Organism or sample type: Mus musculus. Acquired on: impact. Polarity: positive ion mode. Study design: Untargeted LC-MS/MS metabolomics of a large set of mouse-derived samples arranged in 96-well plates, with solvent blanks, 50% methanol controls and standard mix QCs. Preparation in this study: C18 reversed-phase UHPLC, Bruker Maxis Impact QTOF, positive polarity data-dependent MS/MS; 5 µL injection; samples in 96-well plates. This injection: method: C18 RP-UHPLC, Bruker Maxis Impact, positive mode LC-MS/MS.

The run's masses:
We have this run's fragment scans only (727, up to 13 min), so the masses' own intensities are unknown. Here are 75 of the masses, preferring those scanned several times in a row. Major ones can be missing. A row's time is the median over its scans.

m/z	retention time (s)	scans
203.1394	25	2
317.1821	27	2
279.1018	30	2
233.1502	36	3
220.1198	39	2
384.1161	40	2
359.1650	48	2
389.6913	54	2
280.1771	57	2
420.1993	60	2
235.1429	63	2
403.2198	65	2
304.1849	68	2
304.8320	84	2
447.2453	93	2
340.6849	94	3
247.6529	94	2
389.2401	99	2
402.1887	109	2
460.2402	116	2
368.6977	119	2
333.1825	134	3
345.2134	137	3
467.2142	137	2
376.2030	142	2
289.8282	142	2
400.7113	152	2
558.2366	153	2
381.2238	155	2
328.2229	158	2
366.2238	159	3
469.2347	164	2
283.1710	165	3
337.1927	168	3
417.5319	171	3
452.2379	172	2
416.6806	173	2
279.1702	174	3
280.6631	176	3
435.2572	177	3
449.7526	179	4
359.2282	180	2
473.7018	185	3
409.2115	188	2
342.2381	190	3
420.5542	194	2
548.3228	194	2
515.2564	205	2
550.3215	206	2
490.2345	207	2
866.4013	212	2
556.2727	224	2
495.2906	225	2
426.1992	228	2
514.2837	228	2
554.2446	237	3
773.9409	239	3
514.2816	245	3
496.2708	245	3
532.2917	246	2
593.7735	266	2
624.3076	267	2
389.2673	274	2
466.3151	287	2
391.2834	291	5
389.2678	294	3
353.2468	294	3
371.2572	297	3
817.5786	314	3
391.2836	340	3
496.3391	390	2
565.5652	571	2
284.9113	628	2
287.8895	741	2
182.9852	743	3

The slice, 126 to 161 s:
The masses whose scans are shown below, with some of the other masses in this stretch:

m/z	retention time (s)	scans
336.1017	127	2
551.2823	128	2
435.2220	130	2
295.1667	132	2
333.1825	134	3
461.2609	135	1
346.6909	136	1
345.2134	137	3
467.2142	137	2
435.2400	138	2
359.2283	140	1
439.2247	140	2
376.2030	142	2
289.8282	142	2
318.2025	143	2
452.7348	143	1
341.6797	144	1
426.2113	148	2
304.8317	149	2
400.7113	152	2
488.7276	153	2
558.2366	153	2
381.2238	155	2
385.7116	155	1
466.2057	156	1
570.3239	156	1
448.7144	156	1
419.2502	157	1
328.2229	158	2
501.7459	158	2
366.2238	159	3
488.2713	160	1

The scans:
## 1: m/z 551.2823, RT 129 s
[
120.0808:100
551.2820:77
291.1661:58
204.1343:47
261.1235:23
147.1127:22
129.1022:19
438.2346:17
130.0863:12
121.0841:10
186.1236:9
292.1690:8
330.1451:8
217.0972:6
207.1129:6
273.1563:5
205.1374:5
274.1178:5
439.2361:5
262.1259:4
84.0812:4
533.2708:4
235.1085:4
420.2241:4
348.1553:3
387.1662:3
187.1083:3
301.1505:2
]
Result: Likely formula C25H38N6O8 ([M+H]+, ion C25H39N6O8+). Class: Polypeptides.
Structure candidates for C25H38N6O8 [M+H]+, most likely first:
  CC(=O)NC(C)C(=O)NC(Cc1ccccc1)C(=O)NC(CO)C(=O)NCC(=O)NC(CCCCN)C(=O)O (in silico), p=0.23
  other, p=0.77
Assigned peaks:
  551.2820 C25H39N6O8+ (precursor)
  438.2346 C20H32N5O6+ (C5H7NO2 lost)
  330.1451 C17H20N3O4+
  291.1661 C11H23N4O5+
  274.1178 C14H16N3O3+
  273.1563 C11H21N4O4+
  261.1235 C14H17N2O3+
  217.0972 C12H13N2O2+
  207.1129 C11H15N2O2+
  204.1343 C8H18N3O3+
  186.1236 C8H16N3O2+
  130.0863 C6H12NO2+
  84.0812 C5H10N+

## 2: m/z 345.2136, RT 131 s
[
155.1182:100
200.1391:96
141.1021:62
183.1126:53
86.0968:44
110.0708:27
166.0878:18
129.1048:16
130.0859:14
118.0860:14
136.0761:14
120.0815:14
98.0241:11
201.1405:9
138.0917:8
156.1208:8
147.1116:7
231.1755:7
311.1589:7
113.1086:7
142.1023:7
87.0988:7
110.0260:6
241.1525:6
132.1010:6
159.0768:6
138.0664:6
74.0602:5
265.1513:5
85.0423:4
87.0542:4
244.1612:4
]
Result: Likely formula C15H28N4O5 ([M+H]+, ion C15H29N4O5+).
Structure candidates for C15H28N4O5 [M+H]+, most likely first:
  Asn-Leu-Val, CC(C)CC(NC(=O)C(N)CC(N)=O)C(=O)NC(C(=O)O)C(C)C, p=0.15
  Asn-Ile-Val, CCC(C)C(NC(=O)C(N)CC(N)=O)C(=O)NC(C(=O)O)C(C)C, p=0.11
  other, p=0.74
Assigned peaks:
  265.1513 C9H21N4O5+ (C6H8 lost)
  241.1525 C12H21N2O3+ (C3H8N2O2 lost)
  200.1391 C9H18N3O2+ (C6H11NO3 lost)
  183.1126 C9H15N2O2+ (C6H14N2O3 lost)
  159.0768 C6H11N2O3+ (C9H18N2O2 lost)
  155.1182 C8H15N2O+ (C7H14N2O4 lost)
  141.1021 C7H13N2O+
  138.0917 C8H12NO+
  138.0664 C6H8N3O+
  132.1010 C6H14NO2+
  130.0859 C6H12NO2+
  118.0860 C5H12NO2+
  110.0708 C5H8N3+
  98.0241 C4H4NO2+
  87.0542 C3H7N2O+
  86.0968 C5H12N+
  74.0602 C3H8NO+

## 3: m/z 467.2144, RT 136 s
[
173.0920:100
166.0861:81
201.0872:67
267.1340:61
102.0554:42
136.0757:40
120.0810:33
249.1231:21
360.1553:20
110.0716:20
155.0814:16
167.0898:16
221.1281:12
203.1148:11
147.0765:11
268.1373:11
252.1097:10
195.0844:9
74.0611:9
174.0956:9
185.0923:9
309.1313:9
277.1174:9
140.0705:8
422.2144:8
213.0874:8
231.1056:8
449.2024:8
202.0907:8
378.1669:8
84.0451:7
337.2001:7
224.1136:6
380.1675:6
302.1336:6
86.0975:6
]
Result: Likely formula C21H30N4O8 ([M+H]+, ion C21H31N4O8+).
Structure candidates for C21H30N4O8 [M+H]+, most likely first:
  CC(N)C(=O)NC(CCC(=O)O)C(=O)NC(C(=O)NC(Cc1ccccc1)C(=O)O)C(C)O, p=0.22
  other, p=0.78
Assigned peaks:
  449.2024 C21H29N4O7+ (H2O lost)
  380.1675 C19H26NO7+ (C2H5N3O lost)
  378.1669 C18H24N3O6+ (C3H7NO2 lost)
  360.1553 C18H22N3O5+ (C3H9NO3 lost)
  302.1336 C12H20N3O6+ (C9H11NO2 lost)
  277.1174 C14H17N2O4+ (C7H14N2O4 lost)
  267.1340 C13H19N2O4+
  252.1097 C12H16N2O4+•
  249.1231 C13H17N2O3+
  224.1136 C8H18NO6+
  221.1281 C12H17N2O2+
  213.0874 C9H13N2O4+
  201.0872 C8H13N2O4+
  185.0923 C8H13N2O3+
  173.0920 C7H13N2O3+
  166.0861 C9H12NO2+
  155.0814 C7H11N2O2+
  147.0765 C5H11N2O3+
  140.0705 C7H10NO2+
  110.0716 C5H8N3+
  102.0554 C4H8NO2+
  84.0451 C4H6NO+

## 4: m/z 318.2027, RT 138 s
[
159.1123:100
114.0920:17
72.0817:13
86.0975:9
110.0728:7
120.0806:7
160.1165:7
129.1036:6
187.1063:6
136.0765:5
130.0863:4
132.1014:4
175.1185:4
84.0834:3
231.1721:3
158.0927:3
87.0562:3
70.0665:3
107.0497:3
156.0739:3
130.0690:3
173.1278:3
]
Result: Likely formula C14H27N3O5 ([M+H]+, ion C14H28N3O5+). Class: Carboxylic acids and derivatives.
Structure candidates for C14H27N3O5 [M+H]+, most likely first:
  Ser-Val-Leu, CC(C)CC(NC(=O)C(NC(=O)C(N)CO)C(C)C)C(=O)O, p=0.14
  Ser-Val-Ile, CCC(C)C(NC(=O)C(NC(=O)C(N)CO)C(C)C)C(=O)O, p=0.07
  other, p=0.79
Assigned peaks:
  187.1063 C8H15N2O3+ (C6H13NO2 lost)
  159.1123 C7H15N2O2+ (C7H13NO3 lost)
  132.1014 C6H14NO2+ (C8H14N2O3 lost)
  130.0863 C6H12NO2+ (C8H16N2O3 lost)
  114.0920 C6H12NO+
  72.0817 C4H10N+

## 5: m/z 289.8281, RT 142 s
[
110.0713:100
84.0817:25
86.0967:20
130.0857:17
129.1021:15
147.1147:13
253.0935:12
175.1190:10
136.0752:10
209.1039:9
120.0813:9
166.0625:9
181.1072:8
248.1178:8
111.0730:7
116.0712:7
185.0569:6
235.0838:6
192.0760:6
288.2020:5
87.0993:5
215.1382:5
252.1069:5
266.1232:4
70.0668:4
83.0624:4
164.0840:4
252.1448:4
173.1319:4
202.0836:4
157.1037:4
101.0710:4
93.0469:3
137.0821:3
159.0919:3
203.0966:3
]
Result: Low-mass fragments fit 86.0967 C5H12N+, 84.0817 C5H10N+. Possible markers: 86.0967 (leucine or isoleucine immonium), 84.0817 (lysine or pipecolate immonium).

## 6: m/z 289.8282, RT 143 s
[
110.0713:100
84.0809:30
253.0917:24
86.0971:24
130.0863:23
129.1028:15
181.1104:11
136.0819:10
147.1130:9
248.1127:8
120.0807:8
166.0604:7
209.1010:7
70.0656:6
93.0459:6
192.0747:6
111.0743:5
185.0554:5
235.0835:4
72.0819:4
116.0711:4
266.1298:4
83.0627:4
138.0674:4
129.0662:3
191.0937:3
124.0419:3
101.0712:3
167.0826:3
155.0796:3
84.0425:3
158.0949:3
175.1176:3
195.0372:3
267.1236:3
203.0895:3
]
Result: Low-mass fragments fit 86.0971 C5H12N+, 84.0809 C5H10N+, 70.0656 C4H8N+. Possible markers: 86.0971 (leucine or isoleucine immonium), 84.0809 (lysine or pipecolate immonium).

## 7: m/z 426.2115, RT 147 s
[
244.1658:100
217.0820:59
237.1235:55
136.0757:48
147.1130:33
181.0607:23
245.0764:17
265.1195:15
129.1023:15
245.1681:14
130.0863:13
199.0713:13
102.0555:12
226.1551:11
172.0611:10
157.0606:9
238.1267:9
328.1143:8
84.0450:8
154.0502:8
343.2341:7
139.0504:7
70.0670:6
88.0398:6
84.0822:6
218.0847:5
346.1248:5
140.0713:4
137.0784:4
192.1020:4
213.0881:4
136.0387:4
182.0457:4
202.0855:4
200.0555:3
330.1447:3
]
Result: Low-mass fragments fit 154.0502 C7H8NO3+, 102.0555 C4H8NO2+, 88.0398 C3H6NO2+, 84.0450 C4H6NO+.

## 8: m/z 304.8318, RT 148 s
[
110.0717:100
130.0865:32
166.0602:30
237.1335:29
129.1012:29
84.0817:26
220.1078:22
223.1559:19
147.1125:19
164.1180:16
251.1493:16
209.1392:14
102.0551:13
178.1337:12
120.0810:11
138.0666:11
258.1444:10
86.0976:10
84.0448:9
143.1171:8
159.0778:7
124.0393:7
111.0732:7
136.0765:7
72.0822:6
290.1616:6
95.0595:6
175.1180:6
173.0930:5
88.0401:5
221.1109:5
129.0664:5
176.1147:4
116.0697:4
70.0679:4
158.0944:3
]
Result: Low-mass fragments fit 102.0551 C4H8NO2+, 88.0401 C3H6NO2+, 84.0817 C5H10N+, 84.0448 C4H6NO+. Possible markers: 84.0817 (lysine or pipecolate immonium).

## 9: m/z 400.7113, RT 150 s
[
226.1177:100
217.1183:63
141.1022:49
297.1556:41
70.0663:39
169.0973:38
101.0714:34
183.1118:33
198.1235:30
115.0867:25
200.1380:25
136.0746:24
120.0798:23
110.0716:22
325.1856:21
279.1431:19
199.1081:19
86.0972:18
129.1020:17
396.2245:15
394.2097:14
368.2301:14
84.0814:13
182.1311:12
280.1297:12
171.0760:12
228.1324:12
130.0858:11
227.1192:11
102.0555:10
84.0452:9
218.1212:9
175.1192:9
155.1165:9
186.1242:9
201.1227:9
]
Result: Low-mass fragments fit 115.0867 C5H11N2O+, 102.0555 C4H8NO2+, 101.0714 C4H9N2O+, 86.0972 C5H12N+, 84.0814 C5H10N+, 84.0452 C4H6NO+. Possible markers: 86.0972 (leucine or isoleucine immonium).

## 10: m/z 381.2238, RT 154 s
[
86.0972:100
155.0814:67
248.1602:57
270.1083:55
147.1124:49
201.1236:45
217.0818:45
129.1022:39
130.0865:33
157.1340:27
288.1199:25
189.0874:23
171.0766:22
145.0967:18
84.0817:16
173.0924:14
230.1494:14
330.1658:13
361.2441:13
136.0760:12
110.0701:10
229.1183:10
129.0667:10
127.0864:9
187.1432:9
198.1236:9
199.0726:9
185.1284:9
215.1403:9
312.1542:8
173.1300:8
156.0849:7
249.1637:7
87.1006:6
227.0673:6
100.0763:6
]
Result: Low-mass fragments fit 157.1340 C8H17N2O+, 130.0865 C6H12NO2+, 100.0763 C5H10NO+, 86.0972 C5H12N+, 84.0817 C5H10N+. Possible markers: 86.0972 (leucine or isoleucine immonium), 84.0817 (lysine or pipecolate immonium).

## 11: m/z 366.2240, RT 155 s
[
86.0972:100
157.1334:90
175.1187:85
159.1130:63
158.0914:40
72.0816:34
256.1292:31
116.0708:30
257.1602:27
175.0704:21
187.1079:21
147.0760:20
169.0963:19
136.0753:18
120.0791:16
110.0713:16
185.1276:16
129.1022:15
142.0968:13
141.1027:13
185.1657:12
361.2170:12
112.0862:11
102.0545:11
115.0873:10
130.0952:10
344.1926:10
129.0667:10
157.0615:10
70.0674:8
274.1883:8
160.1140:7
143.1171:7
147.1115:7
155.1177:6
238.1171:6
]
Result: Low-mass fragments fit 141.1027 C7H13N2O+, 116.0708 C5H10NO2+, 115.0873 C5H11N2O+, 112.0862 C5H10N3+, 102.0545 C4H8NO2+, 86.0972 C5H12N+, 72.0816 C4H10N+. Possible markers: 86.0972 (leucine or isoleucine immonium).

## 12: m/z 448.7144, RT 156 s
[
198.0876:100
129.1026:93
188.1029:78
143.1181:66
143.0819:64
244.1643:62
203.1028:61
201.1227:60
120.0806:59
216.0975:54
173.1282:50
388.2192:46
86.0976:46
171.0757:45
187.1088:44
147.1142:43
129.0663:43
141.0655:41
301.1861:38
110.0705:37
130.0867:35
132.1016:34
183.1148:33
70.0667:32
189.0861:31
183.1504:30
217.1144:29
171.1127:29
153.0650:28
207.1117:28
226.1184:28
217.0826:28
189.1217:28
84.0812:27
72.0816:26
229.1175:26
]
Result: Low-mass fragments fit 171.0757 C7H11N2O3+, 143.1181 C7H15N2O+, 130.0867 C6H12NO2+, 84.0812 C5H10N+, 72.0816 C4H10N+. Possible markers: 84.0812 (lysine or pipecolate immonium).

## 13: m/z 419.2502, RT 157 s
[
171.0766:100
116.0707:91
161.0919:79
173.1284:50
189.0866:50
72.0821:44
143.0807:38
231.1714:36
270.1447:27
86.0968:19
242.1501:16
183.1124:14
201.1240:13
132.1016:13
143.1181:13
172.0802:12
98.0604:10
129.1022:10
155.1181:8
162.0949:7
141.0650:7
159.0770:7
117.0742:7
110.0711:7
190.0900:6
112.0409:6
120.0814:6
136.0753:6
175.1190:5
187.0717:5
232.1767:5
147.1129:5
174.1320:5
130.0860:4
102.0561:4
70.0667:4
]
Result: Tentatively CC(C)CC(NC(=O)C(NC(=O)C(NC(=O)C(N)CO)C(C)O)C(C)C)C(=O)O or a related isomer (C18H34N4O7, [M+H]+). Class: Carboxylic acids and derivatives.
Structure candidates for C18H34N4O7 [M+H]+, most likely first:
  CC(C)CC(NC(=O)C(NC(=O)C(NC(=O)C(N)CO)C(C)O)C(C)C)C(=O)O, p=0.22
  CCC(C)C(NC(=O)C(NC(=O)C(NC(=O)C(N)CO)C(C)O)C(C)C)C(=O)O (in silico), p=0.04
  other, p=0.74
Assigned peaks:
  270.1447 C12H20N3O4+ (C6H15NO3 lost)
  242.1501 C11H20N3O3+ (C7H15NO4 lost)
  231.1714 C11H23N2O3+ (C7H12N2O4 lost)
  201.1240 C9H17N2O3+
  189.0866 C7H13N2O4+
  187.0717 C7H11N2O4+
  183.1124 C9H15N2O2+
  175.1190 C6H15N4O2+
  173.1284 C8H17N2O2+
  171.0766 C7H11N2O3+
  161.0919 C6H13N2O3+
  159.0770 C6H11N2O3+
  155.1181 C8H15N2O+
  143.1181 C7H15N2O+
  143.0807 C6H11N2O2+
  141.0650 C6H9N2O2+
  132.1016 C6H14NO2+
  130.0860 C6H12NO2+
  116.0707 C5H10NO2+
  110.0711 C5H8N3+
  98.0604 C5H8NO+
  86.0968 C5H12N+

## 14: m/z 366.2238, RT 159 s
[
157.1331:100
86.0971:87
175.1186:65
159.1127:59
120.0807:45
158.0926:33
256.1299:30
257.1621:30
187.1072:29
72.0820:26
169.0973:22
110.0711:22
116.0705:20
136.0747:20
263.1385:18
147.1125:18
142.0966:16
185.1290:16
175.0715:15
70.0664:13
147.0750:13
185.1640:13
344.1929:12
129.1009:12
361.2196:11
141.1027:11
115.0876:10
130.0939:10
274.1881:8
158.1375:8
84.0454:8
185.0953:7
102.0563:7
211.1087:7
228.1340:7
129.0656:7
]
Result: Tentative composition C20H32NO5+. This spectrum alone may not be enough to confirm it.

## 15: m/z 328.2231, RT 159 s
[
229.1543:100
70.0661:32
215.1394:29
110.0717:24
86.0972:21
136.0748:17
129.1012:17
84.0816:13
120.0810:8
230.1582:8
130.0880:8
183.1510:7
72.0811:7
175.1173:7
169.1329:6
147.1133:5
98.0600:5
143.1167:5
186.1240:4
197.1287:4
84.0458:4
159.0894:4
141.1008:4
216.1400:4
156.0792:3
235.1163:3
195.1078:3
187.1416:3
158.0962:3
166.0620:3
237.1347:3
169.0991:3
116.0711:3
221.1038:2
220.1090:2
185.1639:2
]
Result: Tentatively CCC(C)C(NC(=O)C1CCCN1C(=O)C(N)C(C)C)C(=O)O or a related isomer (C16H29N3O4, [M+H]+).
Structure candidates for C16H29N3O4 [M+H]+, most likely first:
  CCC(C)C(NC(=O)C1CCCN1C(=O)C(N)C(C)C)C(=O)O, p=0.32
  Diprotin B, CC(C)CC(NC(=O)C1CCCN1C(=O)C(N)C(C)C)C(=O)O, p=0.21
  Ile-Pro-Val, CCC(C)C(N)C(=O)N1CCCC1C(=O)NC(C(=O)O)C(C)C, p=0.04
  other, p=0.43
Assigned peaks:
  229.1543 C11H21N2O3+ (C5H9NO lost)
  215.1394 C10H19N2O3+ (C6H11NO lost)
  197.1287 C10H17N2O2+ (C6H13NO2 lost)
  186.1240 C8H16N3O2+ (C8H14O2 lost)
  169.1329 C9H17N2O+ (C7H13NO3 lost)
  143.1167 C7H15N2O+ (C9H15NO3 lost)
  110.0717 C5H8N3+
  98.0600 C5H8NO+
  86.0972 C5H12N+
  84.0816 C5H10N+
  72.0811 C4H10N+
  70.0661 C4H8N+

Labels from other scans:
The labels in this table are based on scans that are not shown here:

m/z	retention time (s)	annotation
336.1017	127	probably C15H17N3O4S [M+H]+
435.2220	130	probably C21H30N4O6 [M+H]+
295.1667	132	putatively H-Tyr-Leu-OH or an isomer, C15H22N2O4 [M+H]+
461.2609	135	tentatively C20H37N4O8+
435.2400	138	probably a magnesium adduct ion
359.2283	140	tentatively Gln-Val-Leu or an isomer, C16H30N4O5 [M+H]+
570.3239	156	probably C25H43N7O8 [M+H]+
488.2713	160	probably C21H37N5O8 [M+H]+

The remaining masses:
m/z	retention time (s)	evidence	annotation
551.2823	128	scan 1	probably C25H38N6O8 [M+H]+
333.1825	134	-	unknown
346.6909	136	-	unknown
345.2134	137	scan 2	probably C15H28N4O5 [M+H]+
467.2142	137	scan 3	probably C21H30N4O8 [M+H]+
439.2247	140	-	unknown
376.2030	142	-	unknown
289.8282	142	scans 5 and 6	unknown
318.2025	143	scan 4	probably C14H27N3O5 [M+H]+
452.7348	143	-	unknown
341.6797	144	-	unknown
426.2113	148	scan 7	unknown
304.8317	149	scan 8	unknown
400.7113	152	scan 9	unknown
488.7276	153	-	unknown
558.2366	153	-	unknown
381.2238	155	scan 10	unknown
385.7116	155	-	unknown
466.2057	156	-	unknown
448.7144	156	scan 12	unknown
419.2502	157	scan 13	tentatively CC(C)CC(NC(=O)C(NC(=O)C(NC(=O)C(N)CO)C(C)O)C(C)C)C(=O)O or an isomer, C18H34N4O7 [M+H]+
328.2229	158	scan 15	tentatively CCC(C)C(NC(=O)C1CCCN1C(=O)C(N)C(C)C)C(=O)O or an isomer, C16H29N3O4 [M+H]+
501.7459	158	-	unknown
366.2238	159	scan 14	tentatively C20H32NO5+